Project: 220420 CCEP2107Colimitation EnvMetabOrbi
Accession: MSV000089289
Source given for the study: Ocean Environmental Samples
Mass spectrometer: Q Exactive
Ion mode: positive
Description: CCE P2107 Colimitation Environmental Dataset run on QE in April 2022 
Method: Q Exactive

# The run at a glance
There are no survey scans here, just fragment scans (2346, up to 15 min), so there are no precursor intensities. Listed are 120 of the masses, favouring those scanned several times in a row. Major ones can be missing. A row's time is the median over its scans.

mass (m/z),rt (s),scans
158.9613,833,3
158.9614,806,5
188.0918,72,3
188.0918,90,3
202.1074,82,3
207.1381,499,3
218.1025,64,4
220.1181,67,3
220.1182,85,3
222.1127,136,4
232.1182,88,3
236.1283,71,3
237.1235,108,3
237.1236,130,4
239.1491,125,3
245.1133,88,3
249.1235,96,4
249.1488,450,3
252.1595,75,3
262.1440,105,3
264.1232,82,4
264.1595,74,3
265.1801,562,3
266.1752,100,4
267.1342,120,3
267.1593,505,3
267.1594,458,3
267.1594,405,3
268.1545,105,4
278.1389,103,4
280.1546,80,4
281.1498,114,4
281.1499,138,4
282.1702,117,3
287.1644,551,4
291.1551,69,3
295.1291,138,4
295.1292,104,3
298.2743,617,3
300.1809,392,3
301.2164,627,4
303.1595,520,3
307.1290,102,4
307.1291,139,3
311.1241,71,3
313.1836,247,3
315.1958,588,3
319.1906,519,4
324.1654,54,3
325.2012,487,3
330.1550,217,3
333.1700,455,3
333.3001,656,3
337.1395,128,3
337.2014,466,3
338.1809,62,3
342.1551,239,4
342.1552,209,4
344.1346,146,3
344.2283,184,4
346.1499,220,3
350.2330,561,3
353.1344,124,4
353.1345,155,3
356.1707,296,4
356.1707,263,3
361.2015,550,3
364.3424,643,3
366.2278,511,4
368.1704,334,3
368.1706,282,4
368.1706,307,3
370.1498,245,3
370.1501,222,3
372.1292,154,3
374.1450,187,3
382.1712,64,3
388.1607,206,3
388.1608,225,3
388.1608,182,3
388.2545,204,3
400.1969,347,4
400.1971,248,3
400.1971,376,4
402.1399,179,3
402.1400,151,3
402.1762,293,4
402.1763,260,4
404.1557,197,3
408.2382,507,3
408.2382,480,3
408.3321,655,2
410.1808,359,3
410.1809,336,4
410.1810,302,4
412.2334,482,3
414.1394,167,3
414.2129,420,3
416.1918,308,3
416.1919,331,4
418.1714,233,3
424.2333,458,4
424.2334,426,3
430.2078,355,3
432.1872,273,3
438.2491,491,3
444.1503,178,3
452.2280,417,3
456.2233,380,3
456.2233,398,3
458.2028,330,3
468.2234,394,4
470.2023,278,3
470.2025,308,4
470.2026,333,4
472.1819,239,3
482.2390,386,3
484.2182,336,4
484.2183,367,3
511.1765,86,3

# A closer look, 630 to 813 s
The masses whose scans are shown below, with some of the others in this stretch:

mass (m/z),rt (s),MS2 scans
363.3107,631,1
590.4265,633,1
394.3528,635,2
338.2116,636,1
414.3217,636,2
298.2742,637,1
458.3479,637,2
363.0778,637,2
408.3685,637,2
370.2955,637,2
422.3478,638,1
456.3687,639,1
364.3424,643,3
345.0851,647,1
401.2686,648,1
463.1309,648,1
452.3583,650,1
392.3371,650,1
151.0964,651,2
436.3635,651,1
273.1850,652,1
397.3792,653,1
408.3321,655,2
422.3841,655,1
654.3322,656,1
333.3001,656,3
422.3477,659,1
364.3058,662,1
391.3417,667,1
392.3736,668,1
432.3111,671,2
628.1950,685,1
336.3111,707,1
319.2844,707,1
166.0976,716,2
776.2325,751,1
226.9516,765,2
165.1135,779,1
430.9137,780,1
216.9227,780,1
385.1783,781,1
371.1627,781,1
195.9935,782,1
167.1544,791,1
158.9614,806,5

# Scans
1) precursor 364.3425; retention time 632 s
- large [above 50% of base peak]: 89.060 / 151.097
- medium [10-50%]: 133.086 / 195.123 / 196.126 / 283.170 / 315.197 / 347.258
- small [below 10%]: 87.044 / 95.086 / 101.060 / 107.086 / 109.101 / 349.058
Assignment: Ion formula probably C20H46NO4+. This scan alone may not settle the call. Estimated probability 0.70.
Peak assignments: 87.044 = C4H7O2+ | 95.086 = C7H11+ | 101.060 = C5H9O2+ | 107.086 = C8H11+ | 109.101 = C8H13+ | 151.097 = C6H15O4+
Structure candidates for C20H42O4 [M+NH4]+, most likely first: 2-[2-(2-tetradecoxyethoxy)ethoxy]ethanol, CCCCCCCCCCCCCCOCCOCCOCCO, p=28% | 2-[2-(2-tetradecan-2-yloxyethoxy)ethoxy]ethanol, CCCCCCCCCCCCC(C)OCCOCCOCCO, p=4% | not listed, p=68%

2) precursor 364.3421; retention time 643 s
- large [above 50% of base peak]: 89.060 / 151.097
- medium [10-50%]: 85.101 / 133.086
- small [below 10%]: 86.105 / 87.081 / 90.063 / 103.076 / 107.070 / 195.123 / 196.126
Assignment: Ion C20H46NO4+, likely [M+NH4]+ of C20H42O4; structure open. Estimated probability 0.93. Likely class: Organooxygen compounds.
Peak assignments: 85.101 = C6H13+ | 87.081 = C5H11O+ | 103.076 = C5H11O2+ | 107.070 = C4H11O3+ | 151.097 = C6H15O4+
Structure candidates for C20H42O4 [M+NH4]+, most likely first: 2-[2-(2-tetradecoxyethoxy)ethoxy]ethanol, CCCCCCCCCCCCCCOCCOCCOCCO, p=59% | not listed, p=41%

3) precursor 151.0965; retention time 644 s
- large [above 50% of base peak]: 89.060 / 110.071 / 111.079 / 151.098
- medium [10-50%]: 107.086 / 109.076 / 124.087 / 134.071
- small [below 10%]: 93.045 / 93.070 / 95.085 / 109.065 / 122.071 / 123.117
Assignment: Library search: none. No confident formula. Fragments with one fitting formula: 134.071 C7H8N3+, 124.087 C6H10N3+, 122.071 C6H8N3+, 110.071 C5H8N3+, 109.076 C6H9N2+, 93.045 C5H5N2+, 89.060 C4H9O2+. Often a marker: 110.071 (histidine immonium), 89.060 (polyethylene glycol unit); isomers are possible.

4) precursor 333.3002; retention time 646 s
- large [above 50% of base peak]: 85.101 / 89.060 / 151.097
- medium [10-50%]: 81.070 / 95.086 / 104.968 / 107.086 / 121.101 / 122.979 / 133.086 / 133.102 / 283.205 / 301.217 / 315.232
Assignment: [M+H]+ of C19H40O4; a weak lead is 2-[2-(2-tridecoxyethoxy)ethoxy]ethanol, CCCCCCCCCCCCCOCCOCCOCCO or something close to it. Estimated probability 0.51. Likely class: Organooxygen compounds.
Peak assignments: 81.070 = C6H9+ | 85.101 = C6H13+ | 95.086 = C7H11+ | 107.086 = C8H11+ | 151.097 = C6H15O4+
Structure candidates for C19H40O4 [M+H]+, most likely first: 2-[2-(2-tridecoxyethoxy)ethoxy]ethanol, CCCCCCCCCCCCCOCCOCCOCCO, p=27% | not listed, p=73%

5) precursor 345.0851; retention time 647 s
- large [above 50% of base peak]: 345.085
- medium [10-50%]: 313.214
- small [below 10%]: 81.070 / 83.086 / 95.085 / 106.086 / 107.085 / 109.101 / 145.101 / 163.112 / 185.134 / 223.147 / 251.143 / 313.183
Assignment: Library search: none. No confident formula. Fragments with one fitting formula: 163.112 C11H15O+, 109.101 C8H13+, 107.085 C8H11+, 106.086 C4H12NO2+, 95.085 C7H11+, 83.086 C6H11+, 81.070 C6H9+.

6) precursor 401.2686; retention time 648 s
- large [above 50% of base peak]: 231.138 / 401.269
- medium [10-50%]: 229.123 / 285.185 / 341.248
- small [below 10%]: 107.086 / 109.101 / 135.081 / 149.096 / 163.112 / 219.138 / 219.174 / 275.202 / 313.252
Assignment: Ion C25H37O4+, likely [M+H]+ of C25H36O4; structure open. Estimated probability 0.77.
Peak assignments: 107.086 = C8H11+ | 109.101 = C8H13+ | 149.096 = C10H13O+ | 163.112 = C11H15O+ | 219.138 = C14H19O2+ | 219.174 = C15H23O+ | 229.123 = C15H17O2+ | 231.138 = C15H19O2+ | 275.202 = C18H27O2+ | 285.185 = C19H25O2+ | 313.252 = C22H33O+ | 341.248 = C23H33O2+ | 401.269 = precursor

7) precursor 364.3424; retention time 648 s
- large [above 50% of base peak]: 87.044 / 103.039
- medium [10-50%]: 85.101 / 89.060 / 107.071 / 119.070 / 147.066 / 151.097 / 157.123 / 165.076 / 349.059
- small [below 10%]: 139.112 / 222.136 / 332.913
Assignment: Ion C20H46NO4+, likely [M+NH4]+ of C20H42O4; structure open. This scan alone may not settle the call. Estimated probability 0.70.
Peak assignments: 85.101 = C6H13+ | 87.044 = C4H7O2+ | 103.039 = C4H7O3+ | 107.071 = C4H11O3+ | 119.070 = C5H11O3+ | 139.112 = C9H15O+ | 151.097 = C6H15O4+ | 157.123 = C9H17O2+

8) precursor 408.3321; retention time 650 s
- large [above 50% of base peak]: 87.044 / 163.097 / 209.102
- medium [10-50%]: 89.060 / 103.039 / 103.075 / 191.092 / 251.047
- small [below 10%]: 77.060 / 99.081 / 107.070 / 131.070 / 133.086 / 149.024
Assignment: Ion C21H46NO6+, likely [M+NH4]+ of C21H42O6; structure open. Estimated probability 0.90.
Peak assignments: 77.060 = C3H9O2+ | 87.044 = C4H7O2+ | 99.081 = C6H11O+ | 103.039 = C4H7O3+ | 103.075 = C5H11O2+ | 107.070 = C4H11O3+ | 131.070 = C6H11O3+ | 163.097 = C7H15O4+ | 191.092 = C8H15O5+ | 209.102 = C8H17O6+

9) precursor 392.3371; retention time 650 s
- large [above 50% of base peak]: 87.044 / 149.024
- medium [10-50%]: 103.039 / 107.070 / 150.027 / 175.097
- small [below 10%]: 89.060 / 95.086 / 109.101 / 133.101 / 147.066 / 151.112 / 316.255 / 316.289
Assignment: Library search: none. No confident formula. Fragments with one fitting formula: 147.066 C6H11O4+, 109.101 C8H13+, 107.070 C4H11O3+, 103.039 C4H7O3+, 95.086 C7H11+, 89.060 C4H9O2+, 87.044 C4H7O2+.

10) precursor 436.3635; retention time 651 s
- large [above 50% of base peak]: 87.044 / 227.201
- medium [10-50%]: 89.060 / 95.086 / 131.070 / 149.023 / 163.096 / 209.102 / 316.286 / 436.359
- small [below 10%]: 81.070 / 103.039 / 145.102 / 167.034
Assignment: Ion formula probably C23H50NO6+. The call may need more than this one scan. Estimated probability 0.64.
Peak assignments: 81.070 = C6H9+ | 87.044 = C4H7O2+ | 95.086 = C7H11+ | 103.039 = C4H7O3+ | 131.070 = C6H11O3+ | 163.096 = C7H15O4+ | 209.102 = C8H17O6+ | 227.201 = C14H27O2+ | 316.286 = C18H38NO3+ | 436.359 = precursor

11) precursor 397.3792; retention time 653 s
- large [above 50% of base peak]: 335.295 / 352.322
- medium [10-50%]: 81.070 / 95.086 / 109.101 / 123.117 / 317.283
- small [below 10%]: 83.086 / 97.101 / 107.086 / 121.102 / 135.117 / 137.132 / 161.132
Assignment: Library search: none. Ranked ion formulas (unconfirmed): C24H49N2O2+ 0.33. Precursor loses C2H7N to 352.322. Fragments with one fitting formula: 161.132 C12H17+, 137.132 C10H17+, 135.117 C10H15+, 123.117 C9H15+, 109.101 C8H13+, 97.101 C7H13+, 95.086 C7H11+, 83.086 C6H11+, 81.070 C6H9+.

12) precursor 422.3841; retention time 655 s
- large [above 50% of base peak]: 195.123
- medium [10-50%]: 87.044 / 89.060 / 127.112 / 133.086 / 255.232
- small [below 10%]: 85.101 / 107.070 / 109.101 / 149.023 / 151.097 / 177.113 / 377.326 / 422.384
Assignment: [M+NH4]+ of C23H48O5; a weak lead is 2-[2-[2-(2-pentadecoxyethoxy)ethoxy]ethoxy]ethanol, CCCCCCCCCCCCCCCOCCOCCOCCOCCO or something close to it. Estimated probability 0.53.
Peak assignments: 85.101 = C6H13+ | 87.044 = C4H7O2+ | 107.070 = C4H11O3+ | 109.101 = C8H13+ | 127.112 = C8H15O+ | 151.097 = C6H15O4+ | 195.123 = C8H19O5+ | 377.326 = C21H45O5+ | 422.384 = precursor

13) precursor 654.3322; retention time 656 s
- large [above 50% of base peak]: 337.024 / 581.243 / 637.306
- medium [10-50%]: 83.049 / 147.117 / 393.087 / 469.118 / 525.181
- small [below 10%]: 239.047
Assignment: Tentatively CC(C)(C)c1ccc(OP2(=O)OCC3(CO2)COP(=O)(Oc2ccc(C(C)(C)C)cc2C(C)(C)C)OC3)c(C(C)(C)C)c1 (C33H50O8P2, [M+NH4]+). Estimated probability 0.66. Likely class: Organic phosphoric acids and derivatives.
Peak assignments: 83.049 = C5H7O+ | 147.117 = C11H15+ | 239.047 = C11H12O4P+ | 337.024 = C11H15O8P2+ | 393.087 = C15H23O8P2+ | 469.118 = C21H27O8P2+ | 525.181 = C25H35O8P2+ | 581.243 = C29H43O8P2+ | 637.306 = C33H51O8P2+
Structure candidates for C33H50O8P2 [M+NH4]+, most likely first: CC(C)(C)c1ccc(OP2(=O)OCC3(CO2)COP(=O)(Oc2ccc(C(C)(C)C)cc2C(C)(C)C)OC3)c(C(C)(C)C)c1, p=66% | not listed, p=34%

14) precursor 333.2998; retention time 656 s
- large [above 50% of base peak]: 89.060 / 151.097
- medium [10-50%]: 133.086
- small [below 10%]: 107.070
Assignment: [M+H]+ of C19H40O4; a weak lead is 2-[2-(2-tridecoxyethoxy)ethoxy]ethanol, CCCCCCCCCCCCCOCCOCCOCCO or something close to it. Estimated probability 0.70. Likely class: Organooxygen compounds.
Peak assignments: 107.070 = C4H11O3+ | 151.097 = C6H15O4+

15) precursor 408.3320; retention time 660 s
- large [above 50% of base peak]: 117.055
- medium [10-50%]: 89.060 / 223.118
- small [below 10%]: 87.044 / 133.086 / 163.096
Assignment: Likely methyl 2-[2-[2-(2-dodecoxyethoxy)ethoxy]ethoxy]acetate, CCCCCCCCCCCCOCCOCCOCCOCC(=O)OC or a close isomer (C21H42O6, [M+NH4]+). Estimated probability 0.73. Likely class: Carboxylic acids and derivatives.
Peak assignments: 87.044 = C4H7O2+ | 117.055 = C5H9O3+ | 163.096 = C7H15O4+ | 223.118 = C9H19O6+

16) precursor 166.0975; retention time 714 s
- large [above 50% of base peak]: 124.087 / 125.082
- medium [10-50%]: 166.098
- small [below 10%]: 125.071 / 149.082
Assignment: Ion C8H12N3O+, likely [M+H]+ of C8H11N3O; structure open. Estimated probability 0.88.
Peak assignments: 124.087 = C6H10N3+ | 125.071 = C6H9N2O+ | 166.098 = precursor
Structure candidates for C8H11N3O [M+H]+, most likely first: N-(2,5-dimethylpyrimidin-4-yl)acetamide, CC(=O)Nc1nc(C)ncc1C (in silico), p=9% | CC(=O)Nc1cnc(C)nc1C (in silico), p=4% | CC(=O)Nc1nc(C)cnc1C (in silico), p=4% | not listed, p=83%

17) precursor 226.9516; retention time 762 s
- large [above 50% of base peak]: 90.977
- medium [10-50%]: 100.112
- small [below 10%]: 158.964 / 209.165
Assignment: Likely salt cluster ion. Estimated probability 0.80.

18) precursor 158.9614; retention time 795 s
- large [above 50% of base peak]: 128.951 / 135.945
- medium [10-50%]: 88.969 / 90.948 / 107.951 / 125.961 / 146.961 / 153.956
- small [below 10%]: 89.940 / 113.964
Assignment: Likely salt cluster ion. Estimated probability 0.80.

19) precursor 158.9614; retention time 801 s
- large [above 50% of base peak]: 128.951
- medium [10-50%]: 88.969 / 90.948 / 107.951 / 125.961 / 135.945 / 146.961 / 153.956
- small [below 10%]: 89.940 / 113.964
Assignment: Likely salt cluster ion. Estimated probability 0.80.

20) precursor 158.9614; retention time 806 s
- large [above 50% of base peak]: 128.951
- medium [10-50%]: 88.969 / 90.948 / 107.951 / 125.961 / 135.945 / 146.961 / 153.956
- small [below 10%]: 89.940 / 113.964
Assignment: Likely salt cluster ion. Estimated probability 0.80.

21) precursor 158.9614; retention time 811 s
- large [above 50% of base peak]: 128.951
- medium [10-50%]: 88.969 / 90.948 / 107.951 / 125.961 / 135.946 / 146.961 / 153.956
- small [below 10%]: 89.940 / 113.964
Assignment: Likely salt cluster ion. Estimated probability 0.80.

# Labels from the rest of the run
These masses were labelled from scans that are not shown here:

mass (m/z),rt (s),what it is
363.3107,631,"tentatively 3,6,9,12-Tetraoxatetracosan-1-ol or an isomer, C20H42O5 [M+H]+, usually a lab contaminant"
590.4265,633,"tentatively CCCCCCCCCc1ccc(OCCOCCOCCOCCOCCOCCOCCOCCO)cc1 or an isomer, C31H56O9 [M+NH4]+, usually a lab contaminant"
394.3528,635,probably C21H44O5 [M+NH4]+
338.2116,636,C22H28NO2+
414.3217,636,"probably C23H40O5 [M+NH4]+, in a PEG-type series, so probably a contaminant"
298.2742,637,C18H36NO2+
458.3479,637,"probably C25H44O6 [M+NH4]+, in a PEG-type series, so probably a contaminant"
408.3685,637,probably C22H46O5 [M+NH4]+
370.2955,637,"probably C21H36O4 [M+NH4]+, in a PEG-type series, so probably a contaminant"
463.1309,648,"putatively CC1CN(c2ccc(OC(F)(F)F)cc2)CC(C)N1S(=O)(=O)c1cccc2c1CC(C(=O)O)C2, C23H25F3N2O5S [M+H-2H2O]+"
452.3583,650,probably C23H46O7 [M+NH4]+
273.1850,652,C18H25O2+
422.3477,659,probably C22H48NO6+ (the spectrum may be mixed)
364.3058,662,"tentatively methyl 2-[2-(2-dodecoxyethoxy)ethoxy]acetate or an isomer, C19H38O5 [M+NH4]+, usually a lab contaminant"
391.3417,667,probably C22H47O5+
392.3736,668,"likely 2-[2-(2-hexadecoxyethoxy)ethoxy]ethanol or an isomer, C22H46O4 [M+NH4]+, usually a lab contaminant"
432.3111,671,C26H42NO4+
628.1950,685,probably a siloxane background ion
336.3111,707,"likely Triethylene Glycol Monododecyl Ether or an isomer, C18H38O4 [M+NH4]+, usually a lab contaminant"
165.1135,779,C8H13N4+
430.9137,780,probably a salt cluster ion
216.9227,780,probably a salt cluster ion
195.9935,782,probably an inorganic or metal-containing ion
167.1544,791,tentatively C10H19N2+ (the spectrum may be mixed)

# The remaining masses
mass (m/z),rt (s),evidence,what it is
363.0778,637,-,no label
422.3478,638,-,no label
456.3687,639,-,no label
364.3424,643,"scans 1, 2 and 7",probably C20H42O4 [M+NH4]+
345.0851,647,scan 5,no label
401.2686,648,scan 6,probably C25H36O4 [M+H]+
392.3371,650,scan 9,no label
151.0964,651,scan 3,no label
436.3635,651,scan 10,tentatively C23H50NO6+
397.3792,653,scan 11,no label
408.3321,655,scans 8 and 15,"likely methyl 2-[2-[2-(2-dodecoxyethoxy)ethoxy]ethoxy]acetate or an isomer, C21H42O6 [M+NH4]+, usually a lab contaminant"
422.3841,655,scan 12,"tentatively 2-[2-[2-(2-pentadecoxyethoxy)ethoxy]ethoxy]ethanol or an isomer, C23H48O5 [M+NH4]+, usually a lab contaminant"
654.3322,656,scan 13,"tentatively CC(C)(C)c1ccc(OP2(=O)OCC3(CO2)COP(=O)(Oc2ccc(C(C)(C)C)cc2C(C)(C)C)OC3)c(C(C)(C)C)c1, C33H50O8P2 [M+NH4]+, usually a lab contaminant"
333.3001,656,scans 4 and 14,"tentatively 2-[2-(2-tridecoxyethoxy)ethoxy]ethanol or an isomer, C19H40O4 [M+H]+, usually a lab contaminant"
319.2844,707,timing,"probably [M+H]+ of the molecule that gives 336.3111 (likely Triethylene Glycol Monododecyl Ether or an isomer), usually a lab contaminant"
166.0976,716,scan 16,probably C8H11N3O [M+H]+
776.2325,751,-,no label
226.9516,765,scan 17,probably a salt cluster ion
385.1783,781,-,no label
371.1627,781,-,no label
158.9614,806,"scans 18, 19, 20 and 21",probably a salt cluster ion

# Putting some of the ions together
- At 707 s, 2 masses probably come from one molecule, likely Triethylene Glycol Monododecyl Ether or an isomer (C18H38O4), usually a lab contaminant: 336.3111 [M+NH4]+ and 319.2844 [M+H]+.